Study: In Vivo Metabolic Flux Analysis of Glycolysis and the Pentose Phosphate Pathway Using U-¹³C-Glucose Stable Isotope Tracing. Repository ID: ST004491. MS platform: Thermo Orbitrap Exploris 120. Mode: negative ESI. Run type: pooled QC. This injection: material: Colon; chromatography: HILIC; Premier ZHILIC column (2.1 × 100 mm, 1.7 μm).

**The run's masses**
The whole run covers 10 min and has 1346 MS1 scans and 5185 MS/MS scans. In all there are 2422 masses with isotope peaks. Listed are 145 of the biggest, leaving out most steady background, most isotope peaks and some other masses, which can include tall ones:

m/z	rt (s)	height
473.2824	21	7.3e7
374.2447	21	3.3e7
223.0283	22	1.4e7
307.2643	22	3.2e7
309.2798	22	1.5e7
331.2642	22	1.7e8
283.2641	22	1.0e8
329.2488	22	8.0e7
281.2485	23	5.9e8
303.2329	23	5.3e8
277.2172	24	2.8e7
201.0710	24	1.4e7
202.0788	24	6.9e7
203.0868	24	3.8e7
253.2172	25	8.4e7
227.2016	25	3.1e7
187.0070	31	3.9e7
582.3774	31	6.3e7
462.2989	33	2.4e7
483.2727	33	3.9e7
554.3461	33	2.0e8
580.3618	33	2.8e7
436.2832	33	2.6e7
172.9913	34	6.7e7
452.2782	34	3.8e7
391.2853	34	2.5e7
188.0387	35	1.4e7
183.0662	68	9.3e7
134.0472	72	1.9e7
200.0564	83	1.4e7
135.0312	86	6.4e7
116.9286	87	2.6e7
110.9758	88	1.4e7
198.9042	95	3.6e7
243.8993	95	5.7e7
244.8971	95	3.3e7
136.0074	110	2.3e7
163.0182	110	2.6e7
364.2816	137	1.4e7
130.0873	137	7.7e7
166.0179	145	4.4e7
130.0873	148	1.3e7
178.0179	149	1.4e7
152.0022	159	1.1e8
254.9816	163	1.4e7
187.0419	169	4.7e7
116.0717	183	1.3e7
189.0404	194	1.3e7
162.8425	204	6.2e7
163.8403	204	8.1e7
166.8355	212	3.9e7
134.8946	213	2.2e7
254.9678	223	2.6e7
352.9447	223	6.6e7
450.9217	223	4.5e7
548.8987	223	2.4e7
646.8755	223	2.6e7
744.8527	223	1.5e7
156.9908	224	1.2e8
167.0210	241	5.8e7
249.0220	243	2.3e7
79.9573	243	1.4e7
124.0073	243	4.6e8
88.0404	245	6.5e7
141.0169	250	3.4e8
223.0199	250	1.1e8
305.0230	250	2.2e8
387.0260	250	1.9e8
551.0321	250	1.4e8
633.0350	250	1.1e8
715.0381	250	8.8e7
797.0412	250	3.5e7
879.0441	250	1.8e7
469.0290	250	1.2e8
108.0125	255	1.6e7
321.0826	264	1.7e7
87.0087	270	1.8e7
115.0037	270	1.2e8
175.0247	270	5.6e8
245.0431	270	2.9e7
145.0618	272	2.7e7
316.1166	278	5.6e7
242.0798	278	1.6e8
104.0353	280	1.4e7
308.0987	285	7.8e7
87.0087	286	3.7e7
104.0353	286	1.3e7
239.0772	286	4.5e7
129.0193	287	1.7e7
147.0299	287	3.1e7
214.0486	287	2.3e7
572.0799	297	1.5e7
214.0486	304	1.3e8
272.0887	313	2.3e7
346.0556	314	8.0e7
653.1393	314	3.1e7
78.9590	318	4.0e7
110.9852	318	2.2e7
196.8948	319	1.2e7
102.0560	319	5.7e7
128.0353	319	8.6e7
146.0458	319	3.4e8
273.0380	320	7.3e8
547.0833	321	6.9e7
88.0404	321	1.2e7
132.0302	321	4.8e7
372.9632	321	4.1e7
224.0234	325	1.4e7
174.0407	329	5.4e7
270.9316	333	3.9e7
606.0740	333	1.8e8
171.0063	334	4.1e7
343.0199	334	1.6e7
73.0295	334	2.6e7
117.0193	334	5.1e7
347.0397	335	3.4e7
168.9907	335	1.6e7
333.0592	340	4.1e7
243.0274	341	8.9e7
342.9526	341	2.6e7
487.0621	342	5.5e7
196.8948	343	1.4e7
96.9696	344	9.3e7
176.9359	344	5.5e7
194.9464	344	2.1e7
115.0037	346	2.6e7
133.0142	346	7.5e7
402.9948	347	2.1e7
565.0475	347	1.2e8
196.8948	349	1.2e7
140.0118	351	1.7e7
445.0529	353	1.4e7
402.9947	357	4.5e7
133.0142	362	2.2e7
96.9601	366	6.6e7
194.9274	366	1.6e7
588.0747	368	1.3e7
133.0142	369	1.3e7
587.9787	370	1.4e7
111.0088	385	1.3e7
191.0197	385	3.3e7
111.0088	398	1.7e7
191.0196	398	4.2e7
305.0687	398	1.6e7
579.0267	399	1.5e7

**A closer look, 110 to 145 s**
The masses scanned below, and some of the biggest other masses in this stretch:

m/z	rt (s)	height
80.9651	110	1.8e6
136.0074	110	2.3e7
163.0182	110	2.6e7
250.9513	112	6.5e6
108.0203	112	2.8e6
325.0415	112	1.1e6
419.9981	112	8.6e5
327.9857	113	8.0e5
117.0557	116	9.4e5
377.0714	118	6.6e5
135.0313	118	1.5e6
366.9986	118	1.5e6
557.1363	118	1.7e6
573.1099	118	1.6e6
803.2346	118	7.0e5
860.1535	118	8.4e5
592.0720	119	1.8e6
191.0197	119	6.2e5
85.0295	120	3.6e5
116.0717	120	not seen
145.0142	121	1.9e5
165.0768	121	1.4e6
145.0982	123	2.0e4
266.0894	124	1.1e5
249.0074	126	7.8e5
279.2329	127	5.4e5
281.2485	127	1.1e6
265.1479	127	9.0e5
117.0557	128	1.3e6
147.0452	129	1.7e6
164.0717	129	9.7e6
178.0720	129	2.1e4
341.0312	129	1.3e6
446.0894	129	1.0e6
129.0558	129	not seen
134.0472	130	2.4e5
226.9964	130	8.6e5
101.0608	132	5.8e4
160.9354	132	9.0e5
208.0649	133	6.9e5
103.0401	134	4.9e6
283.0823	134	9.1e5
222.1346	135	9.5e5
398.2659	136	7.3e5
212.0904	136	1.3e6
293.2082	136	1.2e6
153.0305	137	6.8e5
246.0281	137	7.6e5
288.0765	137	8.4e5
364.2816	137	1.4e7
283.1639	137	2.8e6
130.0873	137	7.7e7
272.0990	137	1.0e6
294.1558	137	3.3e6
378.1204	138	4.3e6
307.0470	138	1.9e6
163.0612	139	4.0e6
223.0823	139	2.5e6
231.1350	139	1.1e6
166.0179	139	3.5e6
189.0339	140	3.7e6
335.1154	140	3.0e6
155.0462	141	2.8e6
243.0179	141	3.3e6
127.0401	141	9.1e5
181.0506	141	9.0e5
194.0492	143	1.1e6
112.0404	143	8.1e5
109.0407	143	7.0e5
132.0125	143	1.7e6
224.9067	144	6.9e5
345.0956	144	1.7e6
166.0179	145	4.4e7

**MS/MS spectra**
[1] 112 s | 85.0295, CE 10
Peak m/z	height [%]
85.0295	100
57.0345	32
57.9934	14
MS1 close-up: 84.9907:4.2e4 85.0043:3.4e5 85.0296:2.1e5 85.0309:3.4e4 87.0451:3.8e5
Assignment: C4H5O2-; most likely C4H6O2 as [M-H]-. No structure assigned.
Fragment ions: 85.0295 = C4H5O2- (precursor); 57.0345 = C3H5O-
Ranked candidates for C4H6O2 [M-H]-: 19% Methacrylic acid, C=C(C)C(=O)O; 15% Crotonic acid, CC=CC(=O)O; 10% Cyclopropane carboxylic acid, O=C(O)C1CC1; 3% CC(=O)C(C)=O; 53% something else

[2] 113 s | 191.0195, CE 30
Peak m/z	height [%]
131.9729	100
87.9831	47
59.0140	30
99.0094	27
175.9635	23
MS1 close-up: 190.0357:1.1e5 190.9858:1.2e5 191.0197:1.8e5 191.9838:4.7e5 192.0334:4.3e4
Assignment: Ion formula C6H7O7-; adduct and structure open. Some main peaks are unassigned, so the spectrum may be mixed.

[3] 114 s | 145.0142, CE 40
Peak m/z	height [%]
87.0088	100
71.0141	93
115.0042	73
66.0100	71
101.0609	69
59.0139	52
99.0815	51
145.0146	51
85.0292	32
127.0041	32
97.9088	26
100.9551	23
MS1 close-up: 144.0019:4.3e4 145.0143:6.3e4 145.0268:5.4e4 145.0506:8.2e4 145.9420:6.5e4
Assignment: Ion formula C5H5O5-; adduct and structure open.
Fragment ions: 145.0146 = C5H5O5- (precursor); 127.0041 = C5H3O4-; 115.0042 = C4H3O4-; 87.0088 = C3H3O3-; 71.0141 = C3H3O2-; 59.0139 = C2H3O2-

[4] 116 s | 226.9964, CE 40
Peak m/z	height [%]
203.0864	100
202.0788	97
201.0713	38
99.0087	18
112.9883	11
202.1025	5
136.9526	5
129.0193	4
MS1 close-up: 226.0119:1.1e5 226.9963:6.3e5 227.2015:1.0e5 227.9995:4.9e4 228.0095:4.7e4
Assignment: Ion formula probably C6H8ClO7-. Another ion of the same compound would help confirm this. Some main peaks are unassigned, so the spectrum may be mixed.

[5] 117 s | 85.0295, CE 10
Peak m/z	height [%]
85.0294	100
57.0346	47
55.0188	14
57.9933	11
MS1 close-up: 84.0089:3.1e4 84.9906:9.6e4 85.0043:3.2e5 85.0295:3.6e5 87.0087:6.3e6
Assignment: C4H5O2-; most likely C4H6O2 as [M-H]-. No structure assigned.
Fragment ions: 85.0294 = C4H5O2- (precursor); 57.0346 = C3H5O-; 55.0188 = C3H3O-
Ranked candidates for C4H6O2 [M-H]-: 33% Methacrylic acid, C=C(C)C(=O)O; 14% Crotonic acid, CC=CC(=O)O; 53% something else

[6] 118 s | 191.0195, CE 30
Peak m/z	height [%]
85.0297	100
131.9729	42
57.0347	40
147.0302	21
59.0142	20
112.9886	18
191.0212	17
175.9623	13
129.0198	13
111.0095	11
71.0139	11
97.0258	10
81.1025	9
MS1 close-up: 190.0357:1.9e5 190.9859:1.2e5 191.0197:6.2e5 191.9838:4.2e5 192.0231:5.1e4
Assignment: Ion formula C6H7O7-; adduct and structure open.
Fragment ions: 191.0212 = C6H7O7- (precursor); 147.0302 = C5H7O5-; 129.0198 = C5H5O4-; 112.9886 = C4HO4-; 111.0095 = C5H3O3-; 85.0297 = C4H5O2-; 71.0139 = C3H3O2-; 59.0142 = C2H3O2-; 57.0347 = C3H5O-

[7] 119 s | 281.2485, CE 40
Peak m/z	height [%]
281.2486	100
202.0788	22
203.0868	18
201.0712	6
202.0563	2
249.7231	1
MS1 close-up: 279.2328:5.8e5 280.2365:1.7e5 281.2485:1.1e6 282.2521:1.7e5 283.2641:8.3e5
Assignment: Ion formula C18H33O2-; adduct and structure open.

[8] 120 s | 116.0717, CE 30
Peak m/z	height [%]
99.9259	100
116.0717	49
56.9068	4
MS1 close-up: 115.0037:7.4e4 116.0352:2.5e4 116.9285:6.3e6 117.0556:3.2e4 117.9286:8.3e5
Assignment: Ion formula C5H10NO2-; adduct and structure open. This scan alone may not settle the call. Some main peaks are unassigned, so the spectrum may be mixed.

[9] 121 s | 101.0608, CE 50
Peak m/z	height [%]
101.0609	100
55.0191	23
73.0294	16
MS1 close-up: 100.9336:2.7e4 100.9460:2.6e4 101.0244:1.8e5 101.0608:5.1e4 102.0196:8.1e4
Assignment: C5H9O2-; most likely C5H10O2 as [M-H]-. No structure assigned. The spectrum may be mixed.
Fragment ions: 101.0609 = C5H9O2- (precursor); 73.0294 = C3H5O2-; 55.0191 = C3H3O-

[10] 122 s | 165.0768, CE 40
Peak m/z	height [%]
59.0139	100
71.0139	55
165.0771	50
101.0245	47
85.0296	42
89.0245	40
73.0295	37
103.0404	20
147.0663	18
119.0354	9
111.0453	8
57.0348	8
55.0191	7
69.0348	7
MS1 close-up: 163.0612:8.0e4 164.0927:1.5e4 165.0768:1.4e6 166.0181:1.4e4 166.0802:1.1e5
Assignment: C6H13O5-; most likely C6H14O5 as [M-H]-. No structure assigned. Likely class: Organooxygen compounds.
Fragment ions: 165.0771 = C6H13O5- (precursor); 147.0663 = C6H11O4-; 119.0354 = C4H7O4-; 111.0453 = C6H7O2-; 103.0404 = C4H7O3-; 101.0245 = C4H5O3-; 89.0245 = C3H5O3-; 85.0296 = C4H5O2-; 73.0295 = C3H5O2-; 71.0139 = C3H3O2-; 69.0348 = C4H5O-; 59.0139 = C2H3O2-; 57.0348 = C3H5O-; 55.0191 = C3H3O-
Ranked candidates for C6H14O5 [M-H]-: 47% Fucitol, CC(O)C(O)C(O)C(O)CO; 12% hexane-1,2,3,4,6-pentol, OCCC(O)C(O)C(O)CO; 5% hexane-1,1,4,5,6-pentol, OCC(O)C(O)CCC(O)O; 3% hexane-2,3,3,4,5-pentol, CC(O)C(O)C(O)(O)C(C)O; 33% something else

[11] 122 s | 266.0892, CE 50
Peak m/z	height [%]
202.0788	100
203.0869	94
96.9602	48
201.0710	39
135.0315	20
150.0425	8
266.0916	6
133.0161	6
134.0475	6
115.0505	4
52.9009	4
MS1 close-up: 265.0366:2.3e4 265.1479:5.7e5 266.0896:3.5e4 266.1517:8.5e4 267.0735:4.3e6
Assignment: Fragments with one fitting formula: 135.0315 C5H3N4O-, 134.0475 C5H4N5-. The spectrum may be mixed.

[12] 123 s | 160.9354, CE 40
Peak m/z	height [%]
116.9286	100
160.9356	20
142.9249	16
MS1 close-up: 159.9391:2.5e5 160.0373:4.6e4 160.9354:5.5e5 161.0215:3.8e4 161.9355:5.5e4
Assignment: Likely inorganic or metal-containing ion.

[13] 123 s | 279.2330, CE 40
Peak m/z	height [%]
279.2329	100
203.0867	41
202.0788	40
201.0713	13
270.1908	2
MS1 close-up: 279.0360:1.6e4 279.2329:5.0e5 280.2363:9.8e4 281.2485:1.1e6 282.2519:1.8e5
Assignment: Ion formula probably C18H31O2-.

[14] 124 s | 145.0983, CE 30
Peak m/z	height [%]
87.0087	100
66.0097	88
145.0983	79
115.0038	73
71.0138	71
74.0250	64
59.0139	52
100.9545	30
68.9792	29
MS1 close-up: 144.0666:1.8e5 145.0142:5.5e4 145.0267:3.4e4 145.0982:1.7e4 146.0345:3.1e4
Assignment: Ion formula C6H13N2O2-; adduct and structure open. The spectrum may be mixed.

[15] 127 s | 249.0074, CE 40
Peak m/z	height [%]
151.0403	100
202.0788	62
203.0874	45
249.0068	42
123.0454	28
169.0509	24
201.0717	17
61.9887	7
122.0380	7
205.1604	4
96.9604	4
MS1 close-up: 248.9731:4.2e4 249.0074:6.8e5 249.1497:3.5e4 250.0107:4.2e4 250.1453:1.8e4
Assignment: Losses from the precursor: SO3 to 169.0509. Fragments with one fitting formula: 169.0509 C8H9O4-, 123.0454 C7H7O2-.

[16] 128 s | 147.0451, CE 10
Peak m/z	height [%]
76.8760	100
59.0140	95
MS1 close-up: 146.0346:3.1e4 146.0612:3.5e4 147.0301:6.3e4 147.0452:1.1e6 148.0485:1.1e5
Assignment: Ion formula C9H7O2-; adduct and structure open. This scan alone may not settle the call. Some main peaks are unassigned, so the spectrum may be mixed.

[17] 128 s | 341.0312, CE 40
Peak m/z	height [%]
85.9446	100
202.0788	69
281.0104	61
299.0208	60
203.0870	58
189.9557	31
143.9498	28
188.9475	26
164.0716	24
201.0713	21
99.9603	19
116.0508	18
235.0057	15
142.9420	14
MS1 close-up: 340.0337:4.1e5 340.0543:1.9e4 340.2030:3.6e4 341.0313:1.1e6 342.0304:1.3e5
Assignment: Losses from the precursor: C2H2O to 299.0208, C2H4O2 to 281.0104. Fragments with one fitting formula: 116.0508 C8H6N-.

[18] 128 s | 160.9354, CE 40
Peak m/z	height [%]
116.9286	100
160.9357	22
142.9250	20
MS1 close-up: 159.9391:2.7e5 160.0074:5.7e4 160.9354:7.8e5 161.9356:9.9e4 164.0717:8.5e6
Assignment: Likely inorganic or metal-containing ion.

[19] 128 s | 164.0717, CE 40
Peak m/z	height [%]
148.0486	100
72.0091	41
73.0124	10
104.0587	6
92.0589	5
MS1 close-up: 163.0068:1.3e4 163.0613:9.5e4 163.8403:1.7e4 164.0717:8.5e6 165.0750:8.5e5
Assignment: Ion formula C9H10NO2-; adduct and structure open. Some main peaks are unassigned, so the spectrum may be mixed.

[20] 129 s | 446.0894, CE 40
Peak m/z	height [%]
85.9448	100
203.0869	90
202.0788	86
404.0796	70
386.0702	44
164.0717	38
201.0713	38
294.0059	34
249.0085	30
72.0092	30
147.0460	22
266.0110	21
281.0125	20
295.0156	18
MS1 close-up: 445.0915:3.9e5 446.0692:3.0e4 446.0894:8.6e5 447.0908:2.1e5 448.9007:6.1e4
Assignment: Losses from the precursor: C2H2O to 404.0796. Fragments with one fitting formula: 72.0092 C2H2NO2-.

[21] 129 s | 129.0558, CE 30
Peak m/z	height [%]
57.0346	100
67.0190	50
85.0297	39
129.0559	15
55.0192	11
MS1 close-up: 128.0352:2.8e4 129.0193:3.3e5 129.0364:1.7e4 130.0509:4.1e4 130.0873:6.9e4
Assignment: Ion formula C6H9O3-; adduct and structure open.
Fragment ions: 129.0559 = C6H9O3- (precursor); 85.0297 = C4H5O2-; 67.0190 = C4H3O-; 57.0346 = C3H5O-; 55.0192 = C3H3O-

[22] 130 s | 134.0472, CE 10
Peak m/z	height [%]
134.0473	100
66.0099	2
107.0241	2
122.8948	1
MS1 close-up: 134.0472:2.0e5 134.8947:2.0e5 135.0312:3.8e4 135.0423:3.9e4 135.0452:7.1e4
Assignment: Ion formula C5H4N5-; adduct and structure open.

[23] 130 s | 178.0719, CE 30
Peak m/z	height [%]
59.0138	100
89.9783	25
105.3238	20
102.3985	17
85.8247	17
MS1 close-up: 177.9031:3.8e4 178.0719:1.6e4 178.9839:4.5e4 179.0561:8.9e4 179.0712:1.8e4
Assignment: C6H12NO5-; most likely C6H13NO5 as [M-H]-. No structure assigned. The spectrum may be mixed.
Fragment ions: 59.0138 = C2H3O2-

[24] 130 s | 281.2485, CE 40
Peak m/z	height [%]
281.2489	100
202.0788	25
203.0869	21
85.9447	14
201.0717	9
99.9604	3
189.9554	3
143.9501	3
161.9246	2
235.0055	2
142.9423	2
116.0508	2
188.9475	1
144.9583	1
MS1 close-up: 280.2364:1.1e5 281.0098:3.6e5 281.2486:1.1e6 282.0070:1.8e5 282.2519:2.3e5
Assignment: Ion formula C18H33O2-; adduct and structure open.

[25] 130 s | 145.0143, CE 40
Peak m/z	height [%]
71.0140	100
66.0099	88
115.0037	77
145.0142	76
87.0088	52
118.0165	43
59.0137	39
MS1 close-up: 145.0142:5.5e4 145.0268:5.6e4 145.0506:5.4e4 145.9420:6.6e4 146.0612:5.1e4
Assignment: Ion formula C5H5O5-; adduct and structure open.
Fragment ions: 145.0142 = C5H5O5- (precursor); 115.0037 = C4H3O4-; 87.0088 = C3H3O3-; 71.0140 = C3H3O2-; 59.0137 = C2H3O2-

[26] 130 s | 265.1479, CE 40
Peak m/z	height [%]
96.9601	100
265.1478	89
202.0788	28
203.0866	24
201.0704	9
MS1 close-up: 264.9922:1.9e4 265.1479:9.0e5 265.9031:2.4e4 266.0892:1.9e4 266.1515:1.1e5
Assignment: [M-H]- of C12H26O4S; probably Dodecyl sulfate, CCCCCCCCCCCCOS(=O)(=O)O or a near isomer. Likely class: Organic sulfuric acids and derivatives.
Fragment ions: 265.1478 = C12H25O4S- (precursor); 96.9601 = HO4S-

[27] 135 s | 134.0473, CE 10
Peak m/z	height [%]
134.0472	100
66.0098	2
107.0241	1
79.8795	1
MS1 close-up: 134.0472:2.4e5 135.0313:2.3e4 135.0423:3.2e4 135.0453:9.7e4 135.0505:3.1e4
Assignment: Ion formula C5H4N5-; adduct and structure open.

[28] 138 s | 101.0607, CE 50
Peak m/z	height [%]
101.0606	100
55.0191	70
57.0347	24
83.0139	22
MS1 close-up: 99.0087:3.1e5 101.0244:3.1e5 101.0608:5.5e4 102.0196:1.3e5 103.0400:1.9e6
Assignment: C5H9O2-; most likely C5H10O2 as [M-H]-. No structure assigned.
Fragment ions: 101.0606 = C5H9O2- (precursor); 57.0347 = C3H5O-; 55.0191 = C3H3O-
Ranked candidates for C5H10O2 [M-H]-: 15% 2-methylbutanoate, CCC(C)C(=O)O; 15% Pivalic acid, CC(C)(C)C(=O)O; 8% Ethyl propionate, CCOC(=O)CC; 62% something else

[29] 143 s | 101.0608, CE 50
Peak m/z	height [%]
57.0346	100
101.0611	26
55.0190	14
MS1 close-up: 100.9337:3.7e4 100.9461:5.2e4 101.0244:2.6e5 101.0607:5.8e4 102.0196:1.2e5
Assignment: C5H9O2-; most likely C5H10O2 as [M-H]-. No structure assigned.
Fragment ions: 101.0611 = C5H9O2- (precursor); 57.0346 = C3H5O-; 55.0190 = C3H3O-
Ranked candidates for C5H10O2 [M-H]-: 15% 3-ethyl-2-methyloxiran-2-ol, CCC1OC1(C)O; 8% isovalerate, CC(C)CC(=O)O; 8% Pivalic acid, CC(C)(C)C(=O)O; 7% 3-propyloxiran-2-ol, CCCC1OC1O; 62% something else

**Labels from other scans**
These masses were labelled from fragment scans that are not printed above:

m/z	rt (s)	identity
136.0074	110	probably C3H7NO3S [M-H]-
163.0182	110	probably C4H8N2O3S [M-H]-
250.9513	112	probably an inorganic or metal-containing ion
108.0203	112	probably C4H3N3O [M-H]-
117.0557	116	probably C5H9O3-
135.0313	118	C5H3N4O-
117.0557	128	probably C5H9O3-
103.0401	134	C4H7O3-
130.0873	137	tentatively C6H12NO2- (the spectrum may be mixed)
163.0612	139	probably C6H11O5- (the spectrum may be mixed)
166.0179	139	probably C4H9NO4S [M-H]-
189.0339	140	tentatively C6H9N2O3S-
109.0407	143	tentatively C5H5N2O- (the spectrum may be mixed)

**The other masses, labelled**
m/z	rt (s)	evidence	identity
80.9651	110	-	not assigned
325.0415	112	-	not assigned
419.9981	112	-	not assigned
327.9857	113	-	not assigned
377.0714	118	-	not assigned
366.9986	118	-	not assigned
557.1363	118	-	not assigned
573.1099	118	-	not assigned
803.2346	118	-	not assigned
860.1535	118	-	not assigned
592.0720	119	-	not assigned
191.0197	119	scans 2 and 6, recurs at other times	probably C6H7O7- (the spectrum may be mixed) (perhaps background, or a peak's tail)
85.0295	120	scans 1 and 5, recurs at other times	probably C4H6O2 [M-H]- (perhaps background, or a peak's tail)
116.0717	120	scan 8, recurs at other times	probably C5H10NO2- (the spectrum may be mixed) (not in the survey scan, so doubtful) (perhaps background, or a peak's tail)
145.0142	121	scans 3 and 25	C5H5O5-
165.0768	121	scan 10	probably C6H14O5 [M-H]-
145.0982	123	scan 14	probably C6H13N2O2- (the spectrum may be mixed)
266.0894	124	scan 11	not assigned
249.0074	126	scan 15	not assigned
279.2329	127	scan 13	tentatively C18H31O2-
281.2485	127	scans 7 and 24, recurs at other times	probably C18H33O2- (perhaps background, or a peak's tail)
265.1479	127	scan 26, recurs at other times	likely Dodecyl sulfate or an isomer, C12H26O4S [M-H]-, usually a lab contaminant (perhaps background, or a peak's tail)
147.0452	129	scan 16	probably C9H7O2- (the spectrum may be mixed)
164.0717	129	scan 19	probably C9H10NO2- (the spectrum may be mixed)
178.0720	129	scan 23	probably C6H13NO5 [M-H]- (the spectrum may be mixed)
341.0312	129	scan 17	not assigned
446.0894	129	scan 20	not assigned
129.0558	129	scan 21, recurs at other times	C6H9O3- (not in the survey scan, so doubtful) (perhaps background, or a peak's tail)
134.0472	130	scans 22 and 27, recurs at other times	C5H4N5- (perhaps background, or a peak's tail)
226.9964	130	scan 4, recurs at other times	tentatively C6H8ClO7- (the spectrum may be mixed) (perhaps background, or a peak's tail)
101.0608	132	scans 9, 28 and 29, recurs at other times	probably C5H10O2 [M-H]- (the spectrum may be mixed) (perhaps background, or a peak's tail)
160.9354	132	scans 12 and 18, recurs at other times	probably an inorganic or metal-containing ion (perhaps background, or a peak's tail)
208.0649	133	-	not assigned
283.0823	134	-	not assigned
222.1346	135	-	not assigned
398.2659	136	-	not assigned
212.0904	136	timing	probably [M-H+CH3COONa]- of the molecule that gives 130.0873 (tentatively C6H13NO2)
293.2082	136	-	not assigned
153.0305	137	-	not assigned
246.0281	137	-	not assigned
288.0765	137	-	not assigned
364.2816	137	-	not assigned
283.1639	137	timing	probably [2M+Na-2H]- of the molecule that gives 130.0873 (tentatively C6H13NO2)
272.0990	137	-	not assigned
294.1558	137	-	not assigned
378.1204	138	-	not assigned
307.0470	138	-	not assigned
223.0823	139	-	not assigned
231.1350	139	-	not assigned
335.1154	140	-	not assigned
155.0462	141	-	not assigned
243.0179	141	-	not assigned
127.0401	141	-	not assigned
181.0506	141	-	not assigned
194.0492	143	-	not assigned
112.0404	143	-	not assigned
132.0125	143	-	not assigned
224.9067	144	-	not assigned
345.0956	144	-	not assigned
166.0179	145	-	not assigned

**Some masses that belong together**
- At 137 s, 3 masses probably come from one molecule, C6H13NO2: 130.0873 [M-H]-, 212.0904 [M-H+CH3COONa]- and 283.1639 [2M+Na-2H]-.